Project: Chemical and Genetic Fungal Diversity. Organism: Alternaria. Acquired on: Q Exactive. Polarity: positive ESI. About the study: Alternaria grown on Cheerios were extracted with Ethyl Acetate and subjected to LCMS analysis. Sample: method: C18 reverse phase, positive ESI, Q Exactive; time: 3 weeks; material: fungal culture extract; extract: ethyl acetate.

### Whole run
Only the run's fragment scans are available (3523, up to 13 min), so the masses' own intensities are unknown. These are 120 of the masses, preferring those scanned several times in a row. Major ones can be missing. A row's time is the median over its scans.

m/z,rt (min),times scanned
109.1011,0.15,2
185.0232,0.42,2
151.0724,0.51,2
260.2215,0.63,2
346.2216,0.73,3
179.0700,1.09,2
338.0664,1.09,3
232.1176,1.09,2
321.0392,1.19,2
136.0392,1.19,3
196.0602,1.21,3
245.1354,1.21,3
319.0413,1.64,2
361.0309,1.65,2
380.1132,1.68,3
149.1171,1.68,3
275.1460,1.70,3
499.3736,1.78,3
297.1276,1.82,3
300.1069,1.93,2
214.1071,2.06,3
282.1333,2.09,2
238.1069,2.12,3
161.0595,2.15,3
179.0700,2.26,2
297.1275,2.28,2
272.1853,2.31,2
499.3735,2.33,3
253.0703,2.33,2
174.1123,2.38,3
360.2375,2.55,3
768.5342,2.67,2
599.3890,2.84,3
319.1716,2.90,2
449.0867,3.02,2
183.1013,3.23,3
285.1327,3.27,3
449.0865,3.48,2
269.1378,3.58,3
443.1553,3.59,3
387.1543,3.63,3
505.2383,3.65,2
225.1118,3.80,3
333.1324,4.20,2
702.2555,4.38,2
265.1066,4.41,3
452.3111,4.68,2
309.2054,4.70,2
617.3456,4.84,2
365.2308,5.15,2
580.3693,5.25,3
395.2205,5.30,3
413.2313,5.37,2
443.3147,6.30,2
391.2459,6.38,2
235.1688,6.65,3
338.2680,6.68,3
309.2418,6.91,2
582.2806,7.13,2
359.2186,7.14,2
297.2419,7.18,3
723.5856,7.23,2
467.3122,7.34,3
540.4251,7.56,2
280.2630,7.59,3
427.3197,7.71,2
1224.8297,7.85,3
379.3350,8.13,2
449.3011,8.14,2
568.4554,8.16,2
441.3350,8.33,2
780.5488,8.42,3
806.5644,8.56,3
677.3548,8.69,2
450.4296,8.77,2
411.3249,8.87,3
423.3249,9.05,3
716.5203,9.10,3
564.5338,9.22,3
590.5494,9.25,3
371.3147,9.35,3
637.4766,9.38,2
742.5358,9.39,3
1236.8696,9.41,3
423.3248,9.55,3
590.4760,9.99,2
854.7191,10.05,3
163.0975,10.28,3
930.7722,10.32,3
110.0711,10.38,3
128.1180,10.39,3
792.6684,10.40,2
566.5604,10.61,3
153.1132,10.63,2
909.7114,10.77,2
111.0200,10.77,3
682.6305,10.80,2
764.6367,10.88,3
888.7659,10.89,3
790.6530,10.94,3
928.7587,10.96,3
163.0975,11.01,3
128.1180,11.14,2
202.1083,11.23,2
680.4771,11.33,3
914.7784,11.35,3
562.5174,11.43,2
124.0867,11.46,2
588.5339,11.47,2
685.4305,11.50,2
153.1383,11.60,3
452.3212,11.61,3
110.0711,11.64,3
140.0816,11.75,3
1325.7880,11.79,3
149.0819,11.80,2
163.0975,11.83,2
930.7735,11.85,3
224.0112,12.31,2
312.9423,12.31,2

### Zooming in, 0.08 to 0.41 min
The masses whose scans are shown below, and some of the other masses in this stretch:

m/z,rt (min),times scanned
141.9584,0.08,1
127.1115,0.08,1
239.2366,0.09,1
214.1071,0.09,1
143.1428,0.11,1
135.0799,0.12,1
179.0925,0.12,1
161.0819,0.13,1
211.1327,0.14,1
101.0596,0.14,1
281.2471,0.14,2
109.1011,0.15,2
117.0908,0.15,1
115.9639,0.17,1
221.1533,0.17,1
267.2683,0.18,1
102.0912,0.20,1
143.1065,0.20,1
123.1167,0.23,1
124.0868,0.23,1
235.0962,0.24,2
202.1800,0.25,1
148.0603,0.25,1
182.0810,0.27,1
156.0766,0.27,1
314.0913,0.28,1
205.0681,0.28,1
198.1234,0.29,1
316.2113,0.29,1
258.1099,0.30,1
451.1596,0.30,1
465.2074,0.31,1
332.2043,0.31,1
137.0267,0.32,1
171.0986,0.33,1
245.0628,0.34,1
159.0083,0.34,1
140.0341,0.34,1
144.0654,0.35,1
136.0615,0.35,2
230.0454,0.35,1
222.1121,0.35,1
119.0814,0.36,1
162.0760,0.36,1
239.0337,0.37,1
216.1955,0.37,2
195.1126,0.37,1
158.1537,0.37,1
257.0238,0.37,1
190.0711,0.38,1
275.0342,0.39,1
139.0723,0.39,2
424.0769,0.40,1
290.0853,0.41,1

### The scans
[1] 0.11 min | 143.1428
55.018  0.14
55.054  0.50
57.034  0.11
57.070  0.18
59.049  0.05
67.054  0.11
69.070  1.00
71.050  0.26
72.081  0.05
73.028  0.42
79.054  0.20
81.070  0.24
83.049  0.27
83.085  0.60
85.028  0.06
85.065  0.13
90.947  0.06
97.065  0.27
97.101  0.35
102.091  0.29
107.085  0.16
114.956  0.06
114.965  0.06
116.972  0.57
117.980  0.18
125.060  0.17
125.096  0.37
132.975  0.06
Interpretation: Ion C9H19O+, likely [M+H]+ of C9H18O; structure open. (p = 0.97).
Annotated peaks:
  97.101 = C7H13+ (loss of C2H6O)
  85.065 = C5H9O+ (loss of C4H10)
  83.085 = C6H11+ (loss of C3H8O)
  81.070 = C6H9+
  71.050 = C4H7O+ (loss of C5H12)
  69.070 = C5H9+ (loss of C4H10O)
  67.054 = C5H7+
  59.049 = C3H7O+ (loss of C6H12)
  57.070 = C4H9+ (loss of C5H10O)
  57.034 = C3H5O+ (loss of C6H14)
  55.054 = C4H7+ (loss of C5H12O)

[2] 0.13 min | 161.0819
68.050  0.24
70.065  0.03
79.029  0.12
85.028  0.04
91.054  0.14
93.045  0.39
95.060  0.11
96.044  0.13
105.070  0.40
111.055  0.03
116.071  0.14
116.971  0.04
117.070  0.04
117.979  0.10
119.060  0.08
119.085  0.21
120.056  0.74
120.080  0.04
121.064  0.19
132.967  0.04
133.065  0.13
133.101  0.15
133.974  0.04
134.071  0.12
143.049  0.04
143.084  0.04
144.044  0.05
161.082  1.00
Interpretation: Best ion formula, uncertain: C8H9N4+. (p = 0.90).
Annotated peaks:
  161.082 = C8H9N4+ precursor
  134.071 = C7H8N3+ (loss of HCN)
  121.064 = C6H7N3+•
  120.056 = C6H6N3+ (loss of C2H3N)
  119.060 = C7H7N2+ (loss of CH2N2)
  95.060 = C5H7N2+ (loss of C3H2N2)
  93.045 = C5H5N2+ (loss of C3H4N2)
  79.029 = C4H3N2+ (loss of C4H6N2)
  68.050 = C4H6N+ (loss of C4H3N3)

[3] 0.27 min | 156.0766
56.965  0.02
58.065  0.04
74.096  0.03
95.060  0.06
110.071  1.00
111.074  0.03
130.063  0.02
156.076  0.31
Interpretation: Best structure, with high confidence: histidine, NC(Cc1c[nH]cn1)C(=O)O (C6H9N3O2, [M+H]+). (p = 0.90).
Candidates for C6H9N3O2 [M+H]+, with the chance of each:
  histidine, NC(Cc1c[nH]cn1)C(=O)O: 0.90
  none of these: 0.10
Annotated peaks:
  156.076 = C6H10N3O2+ precursor
  110.071 = C5H8N3+ histidine immonium
  95.060 = C5H7N2+ (loss of CH3NO2)

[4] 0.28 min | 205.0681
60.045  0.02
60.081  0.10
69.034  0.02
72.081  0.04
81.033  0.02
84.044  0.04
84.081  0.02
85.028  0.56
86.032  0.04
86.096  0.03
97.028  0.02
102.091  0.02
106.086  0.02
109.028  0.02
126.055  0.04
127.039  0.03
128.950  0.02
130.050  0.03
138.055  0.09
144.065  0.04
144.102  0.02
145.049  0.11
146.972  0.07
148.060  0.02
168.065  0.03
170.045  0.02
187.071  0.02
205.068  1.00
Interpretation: Likely Mannitol, OCC(O)C(O)C(O)C(O)CO or a close isomer (C6H14O6, [M+Na]+). (p = 0.87). Class: Organooxygen compounds.
Annotated peaks:
  205.068 = C6H14NaO6+ precursor
  145.049 = C6H9O4+
  127.039 = C6H7O3+
  109.028 = C6H5O2+
  97.028 = C5H5O2+
  85.028 = C4H5O2+

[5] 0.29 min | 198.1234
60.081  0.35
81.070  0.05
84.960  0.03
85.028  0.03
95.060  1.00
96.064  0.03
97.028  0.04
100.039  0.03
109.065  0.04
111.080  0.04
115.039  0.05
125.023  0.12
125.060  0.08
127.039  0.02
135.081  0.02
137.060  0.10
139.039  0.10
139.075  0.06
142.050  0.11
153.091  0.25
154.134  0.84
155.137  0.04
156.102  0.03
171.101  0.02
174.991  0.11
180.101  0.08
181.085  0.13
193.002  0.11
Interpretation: Precursor loses CO2 to 154.134. Low-mass fragments fit 154.134 C8H16N3+, 153.091 C9H13O2+, 139.075 C8H11O2+, 137.060 C8H9O2+, 125.060 C7H9O2+, 95.060 C5H7N2+, 60.081 C3H10N+. Candidate ion formulas, none certain: C9H16N3O2+, score 0.39. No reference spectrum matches.

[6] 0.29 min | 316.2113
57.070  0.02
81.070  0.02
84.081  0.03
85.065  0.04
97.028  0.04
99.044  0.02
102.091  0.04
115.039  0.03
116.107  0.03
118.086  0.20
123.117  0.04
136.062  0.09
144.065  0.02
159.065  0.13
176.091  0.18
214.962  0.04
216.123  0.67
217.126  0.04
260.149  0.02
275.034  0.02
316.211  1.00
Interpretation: Tentatively COC(=O)CCC(=O)OCCN1C(C)(C)CC(O)CC1(C)C (C16H29NO5, [M+H]+). (p = 0.63).
Candidates for C16H29NO5 [M+H]+, with the chance of each:
  COC(=O)CCC(=O)OCCN1C(C)(C)CC(O)CC1(C)C: 0.63
  C=C(CC(=O)OC)OOCCN1C(C)(C)CC(O)CC1(C)C: 0.06
  COC(=O)CCC(=O)OCCN1C(C)(C)CCC(O)C1(C)C: 0.03
  none of these: 0.28
Annotated peaks:
  316.211 = C16H30NO5+ precursor
  216.123 = C10H18NO4+
  176.091 = C7H14NO4+
  159.065 = C7H11O4+
  123.117 = C9H15+
  118.086 = C5H12NO2+
  116.107 = C6H14NO+
  115.039 = C5H7O3+
  102.091 = C5H12NO+
  97.028 = C5H5O2+
  85.065 = C5H9O+
  84.081 = C5H10N+

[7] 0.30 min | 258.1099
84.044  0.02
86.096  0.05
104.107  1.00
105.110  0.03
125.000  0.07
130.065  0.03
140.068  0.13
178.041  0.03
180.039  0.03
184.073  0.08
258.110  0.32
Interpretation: [M+H]+ of Glycero-3-phosphocholine (C8H20NO6P); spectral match. C[N+](C)(C)CCOP(=O)([O-])OCC(O)CO.
Annotated peaks:
  258.110 = C8H21NO6P+ precursor
  184.073 = C5H15NO4P+ (loss of C3H6O2)
  125.000 = C2H6O4P+
  104.107 = C5H14NO+
  86.096 = C5H12N+

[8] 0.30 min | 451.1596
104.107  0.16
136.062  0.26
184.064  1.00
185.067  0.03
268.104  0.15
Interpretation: Low-mass fragments fit 136.062 C5H6N5+, 104.107 C5H14NO+. Commonly read as 136.062 (protonated adenine), 104.107 (choline), though other structures fit. No confident formula. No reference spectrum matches.

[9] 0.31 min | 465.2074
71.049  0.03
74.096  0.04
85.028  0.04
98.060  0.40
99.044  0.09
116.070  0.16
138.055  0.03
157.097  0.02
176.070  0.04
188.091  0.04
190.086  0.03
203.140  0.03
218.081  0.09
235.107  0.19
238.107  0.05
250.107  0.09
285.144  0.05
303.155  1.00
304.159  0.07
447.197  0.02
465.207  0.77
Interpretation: Tentatively COC1=C(NC(CCC(N)=O)COC2OC(CO)C(O)C(O)C2O)CC(O)(CO)CC1=O or a related isomer (C19H32N2O11, [M+H]+). (p = 0.52).
Candidates for C19H32N2O11 [M+H]+, with the chance of each:
  COC1=C(NC(CCC(N)=O)COC2OC(CO)C(O)C(O)C2O)CC(O)(CO)CC1=O: 0.26
  COC1=C(NC(CCC(N)=O)COC2C(CO)OC(O)C(O)C2O)CC(O)(CO)CC1=O: 0.13
  none of these: 0.61
Annotated peaks:
  465.207 = C19H33N2O11+ precursor
  303.155 = C13H23N2O6+
  285.144 = C13H21N2O5+
  250.107 = C13H16NO4+
  238.107 = C12H16NO4+
  235.107 = C12H15N2O3+
  218.081 = C12H12NO3+
  176.070 = C10H10NO2+
  116.070 = C5H10NO2+
  99.044 = C5H7O2+
  98.060 = C5H8NO+
  74.096 = C4H12N+

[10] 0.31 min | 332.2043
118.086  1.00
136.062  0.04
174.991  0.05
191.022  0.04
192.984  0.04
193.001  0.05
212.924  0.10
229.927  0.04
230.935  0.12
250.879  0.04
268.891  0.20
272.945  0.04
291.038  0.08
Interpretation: Best ion formula, uncertain: C14H31NNaO6+. Another ion of the same compound would help confirm this. (p = 0.72).
Annotated peaks:
  118.086 = C5H12NO2+

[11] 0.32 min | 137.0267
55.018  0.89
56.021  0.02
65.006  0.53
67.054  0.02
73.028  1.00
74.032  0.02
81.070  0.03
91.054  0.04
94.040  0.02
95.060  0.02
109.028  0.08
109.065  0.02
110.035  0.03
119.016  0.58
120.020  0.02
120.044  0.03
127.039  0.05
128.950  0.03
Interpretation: [M+H]+ of C4H8O3S, probably 3-methylsulfinylpropanoic acid, C[S+]([O-])CCC(=O)O. (p = 0.72).
Candidates for C4H8O3S [M+H]+, with the chance of each:
  3-methylsulfinylpropanoic acid, C[S+]([O-])CCC(=O)O: 0.72
  none of these: 0.28
Annotated peaks:
  119.016 = C4H7O2S+ (loss of H2O)
  73.028 = C3H5O2+ (loss of CH4OS)
  65.006 = CH5OS+ (loss of C3H4O2)
  55.018 = C3H3O+

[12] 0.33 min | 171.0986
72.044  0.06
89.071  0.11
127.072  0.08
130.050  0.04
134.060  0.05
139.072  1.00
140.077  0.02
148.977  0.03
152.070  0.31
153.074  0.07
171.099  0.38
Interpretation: [M+H]+ of C5H10N6O, probably 2-N-(methoxymethyl)-1,3,5-triazine-2,4,6-triamine, COCNc1nc(N)nc(N)n1. (p = 0.73). Class: Triazines.
Candidates for C5H10N6O [M+H]+, with the chance of each:
  2-N-(methoxymethyl)-1,3,5-triazine-2,4,6-triamine, COCNc1nc(N)nc(N)n1: 0.73
  none of these: 0.27
Annotated peaks:
  171.099 = C5H11N6O+ precursor
  89.071 = C3H9N2O+ (loss of C2H2N4)

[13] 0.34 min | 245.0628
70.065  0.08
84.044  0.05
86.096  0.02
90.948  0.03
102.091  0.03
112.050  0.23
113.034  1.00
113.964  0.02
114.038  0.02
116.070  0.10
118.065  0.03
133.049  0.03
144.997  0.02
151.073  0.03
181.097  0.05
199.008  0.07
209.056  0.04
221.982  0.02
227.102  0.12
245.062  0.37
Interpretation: Best ion formula, uncertain: C8H14NaO7+. Another ion of the same compound would help confirm this. Much of the strong signal is not assigned to this ion.

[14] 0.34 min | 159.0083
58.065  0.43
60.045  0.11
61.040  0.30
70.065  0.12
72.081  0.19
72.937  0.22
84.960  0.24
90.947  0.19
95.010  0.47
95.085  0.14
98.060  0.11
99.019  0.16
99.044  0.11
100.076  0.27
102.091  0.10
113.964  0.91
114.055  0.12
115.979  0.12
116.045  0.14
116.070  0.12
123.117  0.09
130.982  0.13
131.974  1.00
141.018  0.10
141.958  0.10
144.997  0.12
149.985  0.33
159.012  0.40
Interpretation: Comes out with scan 11, and together they fit one molecule, C4H8O3S, as [M+H]+ there and [M+Na]+ here. From this scan alone: Low-mass fragments fit 99.019 C3H3N2O2+. No confident formula. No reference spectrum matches.

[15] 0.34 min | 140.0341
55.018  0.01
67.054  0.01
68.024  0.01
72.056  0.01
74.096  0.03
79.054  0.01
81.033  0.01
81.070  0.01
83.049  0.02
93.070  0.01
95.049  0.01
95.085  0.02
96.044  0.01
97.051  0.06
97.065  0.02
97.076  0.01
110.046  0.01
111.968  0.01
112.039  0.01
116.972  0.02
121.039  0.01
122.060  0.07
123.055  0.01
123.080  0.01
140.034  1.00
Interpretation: Best ion formula, uncertain: C6H6NO3+. A better scan would help confirm this.

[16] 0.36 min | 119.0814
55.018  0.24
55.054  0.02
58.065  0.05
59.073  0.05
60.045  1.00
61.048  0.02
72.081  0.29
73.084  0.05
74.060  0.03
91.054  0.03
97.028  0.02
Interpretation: Composition C4H11N2O2+; not identified further. (p = 1.00).
Annotated peaks:
  60.045 = C2H6NO+ (loss of C2H5NO)
  58.065 = C3H8N+ (loss of CH3NO2)
  55.018 = C3H3O+

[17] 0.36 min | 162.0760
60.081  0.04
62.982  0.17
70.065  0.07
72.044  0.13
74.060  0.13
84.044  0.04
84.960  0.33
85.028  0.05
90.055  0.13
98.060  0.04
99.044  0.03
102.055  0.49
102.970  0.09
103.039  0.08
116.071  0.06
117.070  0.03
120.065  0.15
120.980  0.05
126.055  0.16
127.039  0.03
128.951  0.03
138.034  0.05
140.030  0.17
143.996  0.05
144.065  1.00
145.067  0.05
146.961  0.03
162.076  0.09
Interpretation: Ion C6H12NO4+, likely [M+H]+ of C6H11NO4; structure open. (p = 0.89).
Annotated peaks:
  162.076 = C6H12NO4+ precursor
  144.065 = C6H10NO3+ (loss of H2O)
  126.055 = C6H8NO2+ (loss of 2 H2O)
  120.065 = C4H10NO3+ (loss of C2H2O)
  116.071 = C5H10NO2+ (loss of CH2O2)
  103.039 = C4H7O3+ (loss of C2H5NO)
  102.055 = C4H8NO2+ (loss of C2H4O2)
  90.055 = C3H8NO2+ (loss of C3H4O2)
  85.028 = C4H5O2+ (loss of C2H7NO2)
  74.060 = C3H8NO+ (loss of C3H4O3)
  72.044 = C3H6NO+ (loss of C3H6O3)
  70.065 = C4H8N+ (loss of C2H4O4)

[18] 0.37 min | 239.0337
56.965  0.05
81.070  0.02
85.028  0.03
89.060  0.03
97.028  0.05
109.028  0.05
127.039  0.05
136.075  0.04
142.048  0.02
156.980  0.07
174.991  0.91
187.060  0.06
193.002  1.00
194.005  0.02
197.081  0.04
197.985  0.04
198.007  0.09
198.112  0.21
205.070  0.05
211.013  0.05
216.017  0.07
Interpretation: Reads as metal adduct ion. (p = 0.54)

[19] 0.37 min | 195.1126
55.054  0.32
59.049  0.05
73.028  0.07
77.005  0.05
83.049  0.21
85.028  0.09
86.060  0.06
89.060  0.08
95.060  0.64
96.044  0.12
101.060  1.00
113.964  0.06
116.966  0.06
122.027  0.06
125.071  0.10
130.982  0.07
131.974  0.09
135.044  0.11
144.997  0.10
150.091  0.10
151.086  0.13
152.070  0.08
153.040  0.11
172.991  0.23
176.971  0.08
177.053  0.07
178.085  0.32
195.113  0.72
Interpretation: Best ion formula, uncertain: C10H15N2O2+. (p = 0.84).
Annotated peaks:
  195.113 = C10H15N2O2+ precursor
  178.085 = C10H12NO2+ (loss of NH3)
  152.070 = C8H10NO2+ (loss of C2H5N)
  151.086 = C8H11N2O+ (loss of C2H4O)
  150.091 = C9H12NO+ (loss of CH3NO)
  135.044 = C8H7O2+ (loss of C2H8N2)
  125.071 = C6H9N2O+ (loss of C4H6O)
  101.060 = C5H9O2+ (loss of C5H6N2)
  96.044 = C5H6NO+ (loss of C5H9NO)
  95.060 = C5H7N2+
  86.060 = C4H8NO+
  85.028 = C4H5O2+
  83.049 = C5H7O+
  73.028 = C3H5O2+
  59.049 = C3H7O+
  55.054 = C4H7+

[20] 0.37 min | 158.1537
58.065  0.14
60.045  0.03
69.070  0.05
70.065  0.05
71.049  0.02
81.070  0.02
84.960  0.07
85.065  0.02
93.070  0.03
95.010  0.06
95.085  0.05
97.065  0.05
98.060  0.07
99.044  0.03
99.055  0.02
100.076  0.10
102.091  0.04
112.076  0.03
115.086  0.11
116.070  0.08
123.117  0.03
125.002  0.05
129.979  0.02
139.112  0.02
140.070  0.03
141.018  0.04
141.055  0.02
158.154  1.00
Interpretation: Best ion formula, uncertain: C9H20NO+.

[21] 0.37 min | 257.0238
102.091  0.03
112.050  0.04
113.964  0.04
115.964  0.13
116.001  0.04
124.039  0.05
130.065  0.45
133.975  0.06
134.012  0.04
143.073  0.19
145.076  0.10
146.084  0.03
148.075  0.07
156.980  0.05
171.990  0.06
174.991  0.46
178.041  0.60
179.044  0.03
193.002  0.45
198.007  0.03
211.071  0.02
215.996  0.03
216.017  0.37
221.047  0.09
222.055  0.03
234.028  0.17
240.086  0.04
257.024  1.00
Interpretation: Best ion formula, uncertain: C11H11Cl2N2O+.

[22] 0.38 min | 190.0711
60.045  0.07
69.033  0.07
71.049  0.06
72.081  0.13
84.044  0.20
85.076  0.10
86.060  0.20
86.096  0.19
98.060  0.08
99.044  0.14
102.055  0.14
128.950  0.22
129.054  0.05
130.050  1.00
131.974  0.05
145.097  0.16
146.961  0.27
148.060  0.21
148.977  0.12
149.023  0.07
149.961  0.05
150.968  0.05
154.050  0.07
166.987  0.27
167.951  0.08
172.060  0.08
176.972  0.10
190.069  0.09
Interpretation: Ion C7H12NO5+, likely [M+H]+ of C7H11NO5; structure open. (p = 0.77).
Candidates for C7H11NO5 [M+H]+, with the chance of each:
  N-acetyl-dl-glutamic acid, CC(=O)NC(CCC(=O)O)C(=O)O: 0.26
  none of these: 0.74
Annotated peaks:
  190.069 = C7H12NO5+ precursor
  172.060 = C7H10NO4+ (loss of H2O)
  154.050 = C7H8NO3+ (loss of 2 H2O)
  148.060 = C5H10NO4+ (loss of C2H2O)
  130.050 = C5H8NO3+ (loss of C2H4O2)
  129.054 = C6H9O3+ (loss of CH3NO2)
  102.055 = C4H8NO2+ (loss of C3H4O3)
  99.044 = C5H7O2+ (loss of C2H5NO3)
  98.060 = C5H8NO+ (loss of C2H4O4)
  86.060 = C4H8NO+
  84.044 = C4H6NO+
  72.081 = C4H10N+
  71.049 = C4H7O+
  69.033 = C4H5O+
  60.045 = C2H6NO+

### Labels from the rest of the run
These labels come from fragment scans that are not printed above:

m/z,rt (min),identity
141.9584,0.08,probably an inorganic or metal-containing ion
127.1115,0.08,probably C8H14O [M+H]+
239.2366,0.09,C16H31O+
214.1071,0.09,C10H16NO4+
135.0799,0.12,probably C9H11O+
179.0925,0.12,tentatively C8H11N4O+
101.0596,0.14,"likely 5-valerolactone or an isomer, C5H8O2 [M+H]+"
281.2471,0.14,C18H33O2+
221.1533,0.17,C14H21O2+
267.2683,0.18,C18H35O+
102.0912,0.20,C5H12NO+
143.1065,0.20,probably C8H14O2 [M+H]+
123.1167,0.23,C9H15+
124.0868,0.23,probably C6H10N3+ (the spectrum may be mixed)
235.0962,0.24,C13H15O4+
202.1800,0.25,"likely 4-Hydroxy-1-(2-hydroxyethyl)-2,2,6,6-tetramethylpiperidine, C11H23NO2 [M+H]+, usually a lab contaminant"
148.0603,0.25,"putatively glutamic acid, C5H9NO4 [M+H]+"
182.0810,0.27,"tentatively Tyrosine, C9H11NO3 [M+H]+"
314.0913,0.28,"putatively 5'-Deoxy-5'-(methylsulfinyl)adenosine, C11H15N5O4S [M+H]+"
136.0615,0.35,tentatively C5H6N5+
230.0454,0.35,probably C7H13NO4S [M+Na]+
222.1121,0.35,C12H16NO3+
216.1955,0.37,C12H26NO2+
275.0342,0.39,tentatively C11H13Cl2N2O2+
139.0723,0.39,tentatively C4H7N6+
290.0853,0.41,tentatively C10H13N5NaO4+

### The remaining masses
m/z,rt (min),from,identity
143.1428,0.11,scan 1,probably C9H18O [M+H]+
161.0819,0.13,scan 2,tentatively C8H9N4+
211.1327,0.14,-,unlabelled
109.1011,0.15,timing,probably [M+H-H2O]+ of the molecule that gives 127.1115 (C8H14O)
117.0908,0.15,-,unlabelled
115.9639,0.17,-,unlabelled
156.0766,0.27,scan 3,"histidine, C6H9N3O2 [M+H]+"
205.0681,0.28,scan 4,"likely Mannitol or an isomer, C6H14O6 [M+Na]+"
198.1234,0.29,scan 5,unlabelled
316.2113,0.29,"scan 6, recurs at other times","tentatively COC(=O)CCC(=O)OCCN1C(C)(C)CC(O)CC1(C)C, C16H29NO5 [M+H]+, usually a lab contaminant (perhaps background, or a peak's tail)"
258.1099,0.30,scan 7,"putatively Glycero-3-phosphocholine, C8H20NO6P [M+H]+"
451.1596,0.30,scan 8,unlabelled
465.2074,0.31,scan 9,"tentatively COC1=C(NC(CCC(N)=O)COC2OC(CO)C(O)C(O)C2O)CC(O)(CO)CC1=O or an isomer, C19H32N2O11 [M+H]+"
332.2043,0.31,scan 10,tentatively C14H31NNaO6+
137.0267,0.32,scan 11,"likely 3-methylsulfinylpropanoic acid, C4H8O3S [M+H]+"
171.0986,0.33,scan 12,"likely 2-N-(methoxymethyl)-1,3,5-triazine-2,4,6-triamine, C5H10N6O [M+H]+"
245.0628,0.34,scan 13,tentatively C8H14NaO7+ (the spectrum may be mixed)
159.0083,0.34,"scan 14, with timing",probably [M+Na]+ of the molecule that gives 137.0267 (likely 3-methylsulfinylpropanoic acid)
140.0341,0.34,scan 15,tentatively C6H6NO3+
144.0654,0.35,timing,probably [M+H-H2O]+ of the molecule that gives 162.0760 (C6H11NO4)
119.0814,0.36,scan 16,C4H11N2O2+
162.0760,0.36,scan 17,probably C6H11NO4 [M+H]+
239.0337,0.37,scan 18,probably a metal adduct ion
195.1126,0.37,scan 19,tentatively C10H15N2O2+
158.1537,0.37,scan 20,tentatively C9H20NO+
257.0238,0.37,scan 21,tentatively C11H11Cl2N2O+
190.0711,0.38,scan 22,probably C7H11NO5 [M+H]+
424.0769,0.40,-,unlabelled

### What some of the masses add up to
- At 0.08 min, 2 masses probably come from one molecule, C8H14O: 127.1115 [M+H]+ and 109.1011 [M+H-H2O]+.
- At 0.32 min, 2 masses probably come from one molecule, likely 3-methylsulfinylpropanoic acid (C4H8O3S): 137.0267 [M+H]+ and 159.0083 [M+Na]+.
- At 0.36 min, 2 masses probably come from one molecule, C6H11NO4: 162.0760 [M+H]+ and 144.0654 [M+H-H2O]+.